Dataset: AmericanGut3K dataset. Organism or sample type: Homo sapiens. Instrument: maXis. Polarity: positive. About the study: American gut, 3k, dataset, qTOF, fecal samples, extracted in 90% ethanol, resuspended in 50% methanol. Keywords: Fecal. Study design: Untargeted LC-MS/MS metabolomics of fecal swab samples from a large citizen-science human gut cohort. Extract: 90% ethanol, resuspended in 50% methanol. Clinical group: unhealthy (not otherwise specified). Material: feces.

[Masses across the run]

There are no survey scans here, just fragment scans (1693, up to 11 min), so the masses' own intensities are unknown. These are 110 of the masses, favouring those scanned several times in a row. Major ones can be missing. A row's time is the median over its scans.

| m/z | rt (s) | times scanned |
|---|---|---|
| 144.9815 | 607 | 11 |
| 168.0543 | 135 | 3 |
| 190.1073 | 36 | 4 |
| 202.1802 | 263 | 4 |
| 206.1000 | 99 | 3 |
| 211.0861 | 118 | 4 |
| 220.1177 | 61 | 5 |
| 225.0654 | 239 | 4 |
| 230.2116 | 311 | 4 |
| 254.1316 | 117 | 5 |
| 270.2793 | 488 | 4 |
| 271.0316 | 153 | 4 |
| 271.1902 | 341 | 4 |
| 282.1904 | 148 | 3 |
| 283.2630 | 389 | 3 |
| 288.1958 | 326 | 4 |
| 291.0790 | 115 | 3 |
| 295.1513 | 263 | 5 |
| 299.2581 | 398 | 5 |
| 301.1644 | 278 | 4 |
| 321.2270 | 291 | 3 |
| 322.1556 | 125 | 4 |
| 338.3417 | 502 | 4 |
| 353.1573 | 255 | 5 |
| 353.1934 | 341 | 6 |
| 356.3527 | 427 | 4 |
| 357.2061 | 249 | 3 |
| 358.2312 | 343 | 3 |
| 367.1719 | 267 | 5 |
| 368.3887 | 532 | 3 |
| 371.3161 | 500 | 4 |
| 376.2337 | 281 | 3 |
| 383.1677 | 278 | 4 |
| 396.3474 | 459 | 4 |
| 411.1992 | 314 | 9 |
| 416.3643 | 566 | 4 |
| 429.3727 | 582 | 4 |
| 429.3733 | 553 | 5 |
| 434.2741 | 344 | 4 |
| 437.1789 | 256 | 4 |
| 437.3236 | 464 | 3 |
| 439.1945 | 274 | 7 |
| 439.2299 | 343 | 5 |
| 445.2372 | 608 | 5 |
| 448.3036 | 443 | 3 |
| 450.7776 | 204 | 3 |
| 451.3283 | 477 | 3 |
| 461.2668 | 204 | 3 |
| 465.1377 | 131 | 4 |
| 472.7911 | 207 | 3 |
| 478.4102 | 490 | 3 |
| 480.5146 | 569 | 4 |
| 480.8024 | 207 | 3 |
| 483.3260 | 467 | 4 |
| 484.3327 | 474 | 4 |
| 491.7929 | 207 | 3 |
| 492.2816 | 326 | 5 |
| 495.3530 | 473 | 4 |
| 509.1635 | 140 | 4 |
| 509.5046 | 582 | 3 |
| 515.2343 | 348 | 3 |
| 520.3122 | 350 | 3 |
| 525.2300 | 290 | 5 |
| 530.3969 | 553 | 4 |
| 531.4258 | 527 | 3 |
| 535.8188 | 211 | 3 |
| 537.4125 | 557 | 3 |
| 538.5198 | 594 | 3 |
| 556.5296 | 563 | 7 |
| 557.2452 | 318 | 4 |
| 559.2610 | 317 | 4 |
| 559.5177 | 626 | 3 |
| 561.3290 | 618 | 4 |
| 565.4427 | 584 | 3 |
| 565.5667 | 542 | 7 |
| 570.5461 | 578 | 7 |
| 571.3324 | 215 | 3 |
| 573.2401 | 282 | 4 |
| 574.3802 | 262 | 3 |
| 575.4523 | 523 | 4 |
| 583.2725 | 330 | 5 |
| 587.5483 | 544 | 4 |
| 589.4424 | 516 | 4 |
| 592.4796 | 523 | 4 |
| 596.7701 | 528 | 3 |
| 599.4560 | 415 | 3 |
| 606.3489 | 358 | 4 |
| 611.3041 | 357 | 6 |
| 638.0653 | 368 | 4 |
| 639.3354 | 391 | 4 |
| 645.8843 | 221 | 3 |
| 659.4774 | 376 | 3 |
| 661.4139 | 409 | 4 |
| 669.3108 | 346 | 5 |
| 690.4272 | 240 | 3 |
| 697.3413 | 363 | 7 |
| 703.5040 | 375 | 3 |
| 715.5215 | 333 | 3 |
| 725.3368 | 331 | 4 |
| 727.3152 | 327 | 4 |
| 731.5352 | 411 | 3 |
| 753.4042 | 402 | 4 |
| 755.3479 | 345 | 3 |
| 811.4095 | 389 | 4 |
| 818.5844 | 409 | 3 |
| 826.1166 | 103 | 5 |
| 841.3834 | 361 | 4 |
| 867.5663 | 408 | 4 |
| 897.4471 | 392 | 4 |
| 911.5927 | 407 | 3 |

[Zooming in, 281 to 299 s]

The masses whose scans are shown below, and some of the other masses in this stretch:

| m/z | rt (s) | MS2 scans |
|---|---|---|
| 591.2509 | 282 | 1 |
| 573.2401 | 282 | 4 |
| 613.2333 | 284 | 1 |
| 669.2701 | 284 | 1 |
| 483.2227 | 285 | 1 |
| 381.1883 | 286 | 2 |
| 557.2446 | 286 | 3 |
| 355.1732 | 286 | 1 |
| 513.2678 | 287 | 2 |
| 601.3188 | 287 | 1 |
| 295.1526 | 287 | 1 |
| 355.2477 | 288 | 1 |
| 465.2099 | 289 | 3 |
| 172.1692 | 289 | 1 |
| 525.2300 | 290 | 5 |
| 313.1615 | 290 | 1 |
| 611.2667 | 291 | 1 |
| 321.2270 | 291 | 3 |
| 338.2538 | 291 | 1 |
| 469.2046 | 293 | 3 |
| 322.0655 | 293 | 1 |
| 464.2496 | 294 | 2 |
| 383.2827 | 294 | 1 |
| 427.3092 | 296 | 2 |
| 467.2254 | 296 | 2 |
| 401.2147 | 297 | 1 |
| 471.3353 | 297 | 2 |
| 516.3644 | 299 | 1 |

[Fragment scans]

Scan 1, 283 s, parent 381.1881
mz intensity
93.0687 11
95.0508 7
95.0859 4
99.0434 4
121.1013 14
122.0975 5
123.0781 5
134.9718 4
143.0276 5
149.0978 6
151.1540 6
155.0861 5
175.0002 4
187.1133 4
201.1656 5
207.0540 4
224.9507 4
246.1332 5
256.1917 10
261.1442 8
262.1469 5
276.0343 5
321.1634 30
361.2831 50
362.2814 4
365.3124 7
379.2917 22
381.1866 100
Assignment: Tentative composition C18H30NaO7+. This scan alone may not settle the call.

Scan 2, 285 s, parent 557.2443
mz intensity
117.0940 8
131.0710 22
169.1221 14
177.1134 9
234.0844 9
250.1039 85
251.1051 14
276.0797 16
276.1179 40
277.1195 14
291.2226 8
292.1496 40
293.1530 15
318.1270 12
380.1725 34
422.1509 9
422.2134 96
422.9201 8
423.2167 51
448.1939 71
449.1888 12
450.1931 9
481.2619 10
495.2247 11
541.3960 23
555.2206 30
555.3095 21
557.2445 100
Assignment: Likely formula C33H33FN2O5 ([M+H]+, ion C33H34FN2O5+). Class: Pyrroles.
Ranked candidates for C33H33FN2O5 [M+H]+: O-Hydroxyatorvastatin lactone, CC(C)c1c(C(=O)Nc2ccccc2O)c(-c2ccccc2)c(-c2ccc(F)cc2)n1CCC1CC(O)CC(=O)O1, p=0.14; P-Hydroxyatorvastatin lactone, CC(C)c1c(C(=O)Nc2ccc(O)cc2)c(-c2ccccc2)c(-c2ccc(F)cc2)n1CCC1CC(O)CC(=O)O1, p=0.13; CC(C)c1c(C(=O)Nc2ccc(O)cc2)c(-c2ccccc2)c(-c2ccc(F)cc2)n1CCC(O)CC=CC(=O)O (in silico), p=0.06; other, p=0.67
Peak formulas, by exact mass: 169.1221: C10H17O2+; 276.1179: C19H15FN+; 292.1496: C20H19FN+; 422.2134: C26H29FNO3+ (C7H5NO2 lost); 423.2167: C26H31O5+ (C7H3FN2 lost); 448.1939: C30H25FN2O+•; 449.1888: C31H26FO2+ (C2H8N2O3 lost); 557.2445: C33H34FN2O5+ (precursor)

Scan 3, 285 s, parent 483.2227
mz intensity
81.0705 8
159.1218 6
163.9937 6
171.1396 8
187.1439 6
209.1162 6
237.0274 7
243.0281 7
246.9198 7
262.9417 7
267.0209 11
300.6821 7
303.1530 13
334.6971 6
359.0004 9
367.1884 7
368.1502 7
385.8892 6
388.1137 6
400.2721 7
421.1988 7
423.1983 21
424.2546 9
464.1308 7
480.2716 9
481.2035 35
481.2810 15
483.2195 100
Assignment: Tentative composition C24H35O10+. This spectrum alone may not be enough to confirm it.

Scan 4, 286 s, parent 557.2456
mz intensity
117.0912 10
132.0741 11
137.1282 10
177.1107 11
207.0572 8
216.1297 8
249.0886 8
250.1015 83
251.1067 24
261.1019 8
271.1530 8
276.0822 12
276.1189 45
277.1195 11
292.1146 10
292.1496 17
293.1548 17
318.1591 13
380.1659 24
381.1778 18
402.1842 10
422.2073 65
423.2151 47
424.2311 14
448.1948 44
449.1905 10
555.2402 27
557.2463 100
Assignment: Likely formula C33H33FN2O5 ([M+H]+, ion C33H34FN2O5+).
Ranked candidates: O-Hydroxyatorvastatin lactone, CC(C)c1c(C(=O)Nc2ccccc2O)c(-c2ccccc2)c(-c2ccc(F)cc2)n1CCC1CC(O)CC(=O)O1 as [M+H]+, p=0.21; P-Hydroxyatorvastatin lactone, CC(C)c1c(C(=O)Nc2ccc(O)cc2)c(-c2ccccc2)c(-c2ccc(F)cc2)n1CCC1CC(O)CC(=O)O1 as [M+H]+, p=0.12; para-Hydroxyatorvastatin, CC(C)c1c(C(=O)Nc2ccc(O)cc2)c(-c2ccccc2)c(-c2ccc(F)cc2)n1CCC(O)CC(O)CC(=O)O as [M+H-H2O]+, p=0.03; other, p=0.64
Peak formulas, by exact mass: 117.0912: C6H13O2+; 216.1297: C15H17F+•; 249.0886: C9H14FN2O5+; 250.1015: C17H13FN+; 271.1530: C14H23O5+; 276.0822: C18H11FNO+; 276.1189: C19H15FN+; 292.1496: C20H19FN+; 293.1548: C17H22FO3+; 380.1659: C23H23FNO3+ (C10H11NO2 lost); 381.1778: C22H25N2O4+ (C11H9FO lost); 422.2073: C26H30O5+•; 423.2151: C26H31O5+ (C7H3FN2 lost); 424.2311: C29H29FN2+•; 448.1948: C30H25FN2O+•; 449.1905: C31H26FO2+ (C2H8N2O3 lost); 557.2463: C33H34FN2O5+ (precursor)

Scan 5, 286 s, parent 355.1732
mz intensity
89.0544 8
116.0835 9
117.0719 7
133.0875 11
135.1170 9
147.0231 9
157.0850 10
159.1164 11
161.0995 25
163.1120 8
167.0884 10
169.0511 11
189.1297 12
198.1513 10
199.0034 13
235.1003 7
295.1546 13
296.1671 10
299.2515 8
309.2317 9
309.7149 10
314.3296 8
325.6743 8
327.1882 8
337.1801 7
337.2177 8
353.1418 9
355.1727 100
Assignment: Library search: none. Formula: undetermined. By mass alone: 163.1120 C11H15O+, 159.1164 C12H15+, 135.1170 C10H15+.

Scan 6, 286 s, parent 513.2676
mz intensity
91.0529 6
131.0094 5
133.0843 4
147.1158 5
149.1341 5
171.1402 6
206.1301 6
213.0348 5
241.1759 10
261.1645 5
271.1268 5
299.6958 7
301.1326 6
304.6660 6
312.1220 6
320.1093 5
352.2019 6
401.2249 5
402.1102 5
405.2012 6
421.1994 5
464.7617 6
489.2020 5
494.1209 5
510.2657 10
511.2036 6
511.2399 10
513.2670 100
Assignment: Tentative composition C25H38N4NaO6+. This spectrum alone may not be enough to confirm it.
Peak formulas, by exact mass: 91.0529: C7H7+; 147.1158: C11H15+; 206.1301: C13H18O2+•; 241.1759: C12H26NaO3+; 261.1645: C20H21+; 312.1220: C18H18NO4+; 320.1093: C14H19NNaO6+ (C11H19N3 lost); 401.2249: C20H32N3NaO4+•; 513.2670: C25H38N4NaO6+ (precursor)

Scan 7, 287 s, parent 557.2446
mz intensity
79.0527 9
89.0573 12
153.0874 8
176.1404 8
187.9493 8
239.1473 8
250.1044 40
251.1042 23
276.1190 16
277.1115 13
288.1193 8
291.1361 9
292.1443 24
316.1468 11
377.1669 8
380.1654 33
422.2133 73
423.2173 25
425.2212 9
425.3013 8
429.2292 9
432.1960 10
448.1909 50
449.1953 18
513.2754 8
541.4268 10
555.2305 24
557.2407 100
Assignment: Likely formula C33H33FN2O5 ([M+H]+, ion C33H34FN2O5+). Class: Pyrroles.
Ranked candidates for C33H33FN2O5 [M+H]+: O-Hydroxyatorvastatin lactone, CC(C)c1c(C(=O)Nc2ccccc2O)c(-c2ccccc2)c(-c2ccc(F)cc2)n1CCC1CC(O)CC(=O)O1, p=0.28; P-Hydroxyatorvastatin lactone, CC(C)c1c(C(=O)Nc2ccc(O)cc2)c(-c2ccccc2)c(-c2ccc(F)cc2)n1CCC1CC(O)CC(=O)O1, p=0.18; C=C(C)c1c(C(=O)Nc2ccccc2)c(-c2ccccc2)c(-c2ccc(F)cc2)n1CCC(O)CC(O)CC(=O)O, p=0.04; other, p=0.50
Peak formulas, by exact mass: 153.0874: C4H13N2O4+; 251.1042: C9H16FN2O5+; 276.1190: C19H15FN+; 277.1115: C18H14FN2+; 288.1193: C20H15FN+; 422.2133: C26H29FNO3+ (C7H5NO2 lost); 557.2407: C33H34FN2O5+ (precursor)

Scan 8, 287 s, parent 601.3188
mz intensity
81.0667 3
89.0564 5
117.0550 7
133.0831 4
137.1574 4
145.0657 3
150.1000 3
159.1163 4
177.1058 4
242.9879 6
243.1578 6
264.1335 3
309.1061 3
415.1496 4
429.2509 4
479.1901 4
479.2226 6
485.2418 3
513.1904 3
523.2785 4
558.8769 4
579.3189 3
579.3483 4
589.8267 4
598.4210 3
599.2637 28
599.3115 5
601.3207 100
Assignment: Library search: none. Formula: undetermined. By mass alone: 159.1163 C12H15+, 117.0550 C5H9O3+.

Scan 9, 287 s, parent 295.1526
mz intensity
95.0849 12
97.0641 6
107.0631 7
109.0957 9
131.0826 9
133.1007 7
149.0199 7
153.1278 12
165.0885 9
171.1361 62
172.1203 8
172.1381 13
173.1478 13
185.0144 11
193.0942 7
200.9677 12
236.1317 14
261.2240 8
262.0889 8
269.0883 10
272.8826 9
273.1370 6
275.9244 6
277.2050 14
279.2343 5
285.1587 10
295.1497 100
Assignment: Tentative composition C14H24NaO5+. This scan alone may not settle the call.

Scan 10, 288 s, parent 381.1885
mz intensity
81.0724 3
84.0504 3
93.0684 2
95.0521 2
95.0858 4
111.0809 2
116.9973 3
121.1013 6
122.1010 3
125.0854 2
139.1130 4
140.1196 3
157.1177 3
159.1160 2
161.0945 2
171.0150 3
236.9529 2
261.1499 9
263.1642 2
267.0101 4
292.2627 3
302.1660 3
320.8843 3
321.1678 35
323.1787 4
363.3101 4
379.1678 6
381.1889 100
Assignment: Likely formula C18H30O7 ([M+Na]+, ion C18H30NaO7+). This scan alone may not settle the call.
Peak formulas, by exact mass: 95.0858: C7H11+; 111.0809: C7H11O+; 121.1013: C9H13+; 159.1160: C12H15+; 263.1642: C16H23O3+; 381.1889: C18H30NaO7+ (precursor)

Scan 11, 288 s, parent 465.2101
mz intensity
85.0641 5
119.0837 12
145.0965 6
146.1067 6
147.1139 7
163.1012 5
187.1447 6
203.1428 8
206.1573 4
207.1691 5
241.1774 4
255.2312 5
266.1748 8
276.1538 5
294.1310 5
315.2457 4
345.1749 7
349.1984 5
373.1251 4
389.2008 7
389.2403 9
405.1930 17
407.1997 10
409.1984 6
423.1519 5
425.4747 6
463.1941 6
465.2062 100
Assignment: Tentative composition C22H34NaO9+. This scan alone may not settle the call.

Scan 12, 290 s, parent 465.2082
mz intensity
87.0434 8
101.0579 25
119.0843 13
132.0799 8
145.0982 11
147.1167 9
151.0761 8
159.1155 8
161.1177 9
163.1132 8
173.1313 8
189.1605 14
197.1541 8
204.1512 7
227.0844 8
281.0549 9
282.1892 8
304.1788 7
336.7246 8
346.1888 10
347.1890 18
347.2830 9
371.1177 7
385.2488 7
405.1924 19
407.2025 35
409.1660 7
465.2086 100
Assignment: Tentative composition C22H34NaO9+. This scan alone may not settle the call.

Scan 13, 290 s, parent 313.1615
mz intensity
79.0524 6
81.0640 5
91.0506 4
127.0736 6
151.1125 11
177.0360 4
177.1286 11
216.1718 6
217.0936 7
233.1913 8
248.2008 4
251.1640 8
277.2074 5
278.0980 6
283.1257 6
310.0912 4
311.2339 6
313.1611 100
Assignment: Tentative composition C14H26NaO6+. This scan alone may not settle the call.

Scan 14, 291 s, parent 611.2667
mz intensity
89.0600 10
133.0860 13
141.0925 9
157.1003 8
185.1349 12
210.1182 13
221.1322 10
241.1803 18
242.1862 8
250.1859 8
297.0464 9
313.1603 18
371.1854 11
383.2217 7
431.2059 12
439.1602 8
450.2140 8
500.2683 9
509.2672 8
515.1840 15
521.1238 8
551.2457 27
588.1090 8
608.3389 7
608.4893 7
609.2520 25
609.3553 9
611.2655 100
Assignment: Tentative composition C28H44NaO13+.

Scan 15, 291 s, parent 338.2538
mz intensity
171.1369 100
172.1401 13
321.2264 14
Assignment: [M+NH4]+ of C16H32O6, probably 2-[2-[2-(2-hydroxyethoxy)ethoxy]ethoxy]ethyl octanoate, CCCCCCCC(=O)OCCOCCOCCOCCO. Class: Fatty Acyls.
Ranked candidates for C16H32O6 [M+NH4]+: 2-[2-[2-(2-hydroxyethoxy)ethoxy]ethoxy]ethyl octanoate, CCCCCCCC(=O)OCCOCCOCCOCCO, p=0.70; CCCCC(CC)C(=O)OCCOCCOCCOCCO, p=0.04; other, p=0.26
Peak formulas, by exact mass: 171.1369: C10H19O2+; 321.2264: C16H33O6+ (NH3 lost)

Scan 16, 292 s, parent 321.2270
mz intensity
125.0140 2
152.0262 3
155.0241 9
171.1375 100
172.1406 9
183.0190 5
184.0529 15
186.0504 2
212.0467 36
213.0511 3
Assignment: Elutes with scan 15, and together they fit one molecule, C16H32O6, as [M+NH4]+ there and [M+H]+ here. Tentatively 2-[2-[2-(2-hydroxyethoxy)ethoxy]ethoxy]ethyl octanoate, CCCCCCCC(=O)OCCOCCOCCOCCO (C16H32O6, [M+H]+).
Ranked candidates for C16H32O6 [M+H]+: 2-[2-[2-(2-hydroxyethoxy)ethoxy]ethoxy]ethyl octanoate, CCCCCCCC(=O)OCCOCCOCCOCCO, p=0.56; other, p=0.44
Peak formulas, by exact mass: 171.1375: C10H19O2+ (C6H14O4 lost)

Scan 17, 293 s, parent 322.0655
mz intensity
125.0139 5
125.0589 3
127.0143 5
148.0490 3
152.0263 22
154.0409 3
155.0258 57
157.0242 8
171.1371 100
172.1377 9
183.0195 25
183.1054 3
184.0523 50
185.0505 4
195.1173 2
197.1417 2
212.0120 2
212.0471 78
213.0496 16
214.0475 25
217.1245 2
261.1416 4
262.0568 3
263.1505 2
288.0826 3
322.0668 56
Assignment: [M+H]+ of C16H16ClNO2S, probably Clopidogrel, COC(=O)C(c1ccccc1Cl)N1CCc2sccc2C1. Class: Carboxylic acids and derivatives.
Ranked candidates for C16H16ClNO2S [M+H]+: Clopidogrel, COC(=O)C(c1ccccc1Cl)N1CCc2sccc2C1, p=0.89; other, p=0.11
Peak formulas, by exact mass: 125.0139: C7H6Cl+ chlorobenzyl; 152.0263: C8H7ClN+ (C8H10O2S lost); 155.0258: C8H8ClO+ (C8H9NOS lost); 183.0195: C9H8ClO2+ (C7H9NS lost); 184.0523: C9H11ClNO+ (C7H6OS lost); 212.0471: C10H11ClNO2+ (C6H6S lost); 322.0668: C16H17ClNO2S+ (precursor)

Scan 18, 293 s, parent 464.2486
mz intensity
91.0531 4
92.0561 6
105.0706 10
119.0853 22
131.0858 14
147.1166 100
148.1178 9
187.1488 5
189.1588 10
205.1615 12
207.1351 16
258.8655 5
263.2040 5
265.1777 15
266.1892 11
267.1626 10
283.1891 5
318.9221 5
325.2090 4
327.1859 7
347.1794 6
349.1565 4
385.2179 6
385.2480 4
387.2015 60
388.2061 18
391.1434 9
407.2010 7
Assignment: Tentative composition C21H38NO10+.
Peak formulas, by exact mass: 91.0531: C7H7+; 105.0706: C8H9+; 119.0853: C9H11+; 131.0858: C10H11+; 147.1166: C11H15+; 265.1777: C16H25O3+ (C5H13NO7 lost); 266.1892: C19H24N+; 267.1626: C18H21NO+•; 283.1891: C16H27O4+ (C5H11NO6 lost); 387.2015: C19H31O8+ (C2H7NO2 lost)

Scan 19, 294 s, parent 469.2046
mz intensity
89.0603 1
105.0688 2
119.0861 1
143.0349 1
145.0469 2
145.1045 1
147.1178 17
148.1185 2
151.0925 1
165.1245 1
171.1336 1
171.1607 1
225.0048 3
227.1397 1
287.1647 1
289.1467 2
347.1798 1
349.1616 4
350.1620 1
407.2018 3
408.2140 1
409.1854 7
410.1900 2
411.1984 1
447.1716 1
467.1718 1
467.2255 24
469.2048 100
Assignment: Tentative composition C21H34NaO10+. This scan alone may not settle the call.

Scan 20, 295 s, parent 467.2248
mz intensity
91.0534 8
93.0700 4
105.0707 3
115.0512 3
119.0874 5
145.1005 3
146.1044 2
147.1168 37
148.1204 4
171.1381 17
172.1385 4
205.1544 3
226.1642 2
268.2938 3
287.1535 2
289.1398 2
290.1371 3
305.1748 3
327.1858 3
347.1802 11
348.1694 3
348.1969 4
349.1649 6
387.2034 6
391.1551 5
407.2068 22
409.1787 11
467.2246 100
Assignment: Tentative composition C22H36NaO9+. This scan alone may not settle the call.
Peak formulas, by exact mass: 91.0534: C7H7+; 93.0700: C7H9+; 145.1005: C11H13+; 147.1168: C11H15+; 171.1381: C10H19O2+; 205.1544: C12H22NaO+; 289.1398: C15H22NaO4+ (C7H14O5 lost); 305.1748: C18H25O4+; 347.1802: C18H28NaO5+ (C4H8O4 lost); 349.1649: C19H25O6+; 407.2068: C22H31O7+

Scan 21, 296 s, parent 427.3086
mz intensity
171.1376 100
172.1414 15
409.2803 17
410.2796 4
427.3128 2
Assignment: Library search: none. Ranked ion formulas (unconfirmed): C25H39N4O2+ 0.09.

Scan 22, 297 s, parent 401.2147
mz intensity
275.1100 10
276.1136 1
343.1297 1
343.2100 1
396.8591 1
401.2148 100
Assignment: Likely formula C18H34O8 ([M+Na]+, ion C18H34NaO8+). Class: Carboxylic acids and derivatives. This scan alone may not settle the call.
Ranked candidates for C18H34O8 [M+Na]+: CCCCCCCC(=O)OCCOCCOCCOCCOCC(=O)O, p=0.44; CCCCC(CC)C(=O)OCCOCCOCCOCCOCC(=O)O, p=0.23; other, p=0.33

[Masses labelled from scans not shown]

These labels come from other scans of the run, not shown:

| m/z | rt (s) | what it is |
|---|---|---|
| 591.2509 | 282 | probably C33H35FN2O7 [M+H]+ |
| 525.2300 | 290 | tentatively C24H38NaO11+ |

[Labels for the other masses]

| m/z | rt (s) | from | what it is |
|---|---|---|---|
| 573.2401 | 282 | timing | probably [M+H-H2O]+ of the molecule that gives 591.2509 (C33H35FN2O7) |
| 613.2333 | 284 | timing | probably [M+Na]+ of the molecule that gives 591.2509 (C33H35FN2O7) |
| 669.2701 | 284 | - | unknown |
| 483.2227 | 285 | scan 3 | tentatively C24H35O10+ |
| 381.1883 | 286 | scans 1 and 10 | probably C18H30O7 [M+Na]+ |
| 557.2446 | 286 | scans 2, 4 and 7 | probably C33H33FN2O5 [M+H]+ |
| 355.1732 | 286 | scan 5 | unknown |
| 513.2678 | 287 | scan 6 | tentatively C25H38N4NaO6+ |
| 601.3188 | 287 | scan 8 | unknown |
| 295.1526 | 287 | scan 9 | tentatively C14H24NaO5+ |
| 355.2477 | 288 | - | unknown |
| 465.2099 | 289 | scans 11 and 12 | tentatively C22H34NaO9+ |
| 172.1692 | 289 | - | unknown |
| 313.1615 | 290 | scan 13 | tentatively C14H26NaO6+ |
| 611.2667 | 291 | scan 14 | tentatively C28H44NaO13+ |
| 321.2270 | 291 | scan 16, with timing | probably [M+H]+ of the molecule that gives 338.2538 (C16H32O6), usually a lab contaminant |
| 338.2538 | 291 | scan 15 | likely 2-[2-[2-(2-hydroxyethoxy)ethoxy]ethoxy]ethyl octanoate, C16H32O6 [M+NH4]+, usually a lab contaminant |
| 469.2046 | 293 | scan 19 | tentatively C21H34NaO10+ |
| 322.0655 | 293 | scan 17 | likely Clopidogrel, C16H16ClNO2S [M+H]+ |
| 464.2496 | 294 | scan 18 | tentatively C21H38NO10+ |
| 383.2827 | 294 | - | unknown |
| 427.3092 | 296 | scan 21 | unknown |
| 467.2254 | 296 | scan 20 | tentatively C22H36NaO9+ |
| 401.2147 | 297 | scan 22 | probably C18H34O8 [M+Na]+ |
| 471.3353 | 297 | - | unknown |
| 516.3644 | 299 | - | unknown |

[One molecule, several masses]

- At 282 s, 3 masses probably come from one molecule, C33H35FN2O7: 591.2509 [M+H]+, 613.2333 [M+Na]+ and 573.2401 [M+H-H2O]+.
- At 291 s, 2 masses probably come from one molecule, likely 2-[2-[2-(2-hydroxyethoxy)ethoxy]ethoxy]ethyl octanoate (C16H32O6), usually a lab contaminant: 338.2538 [M+NH4]+ and 321.2270 [M+H]+.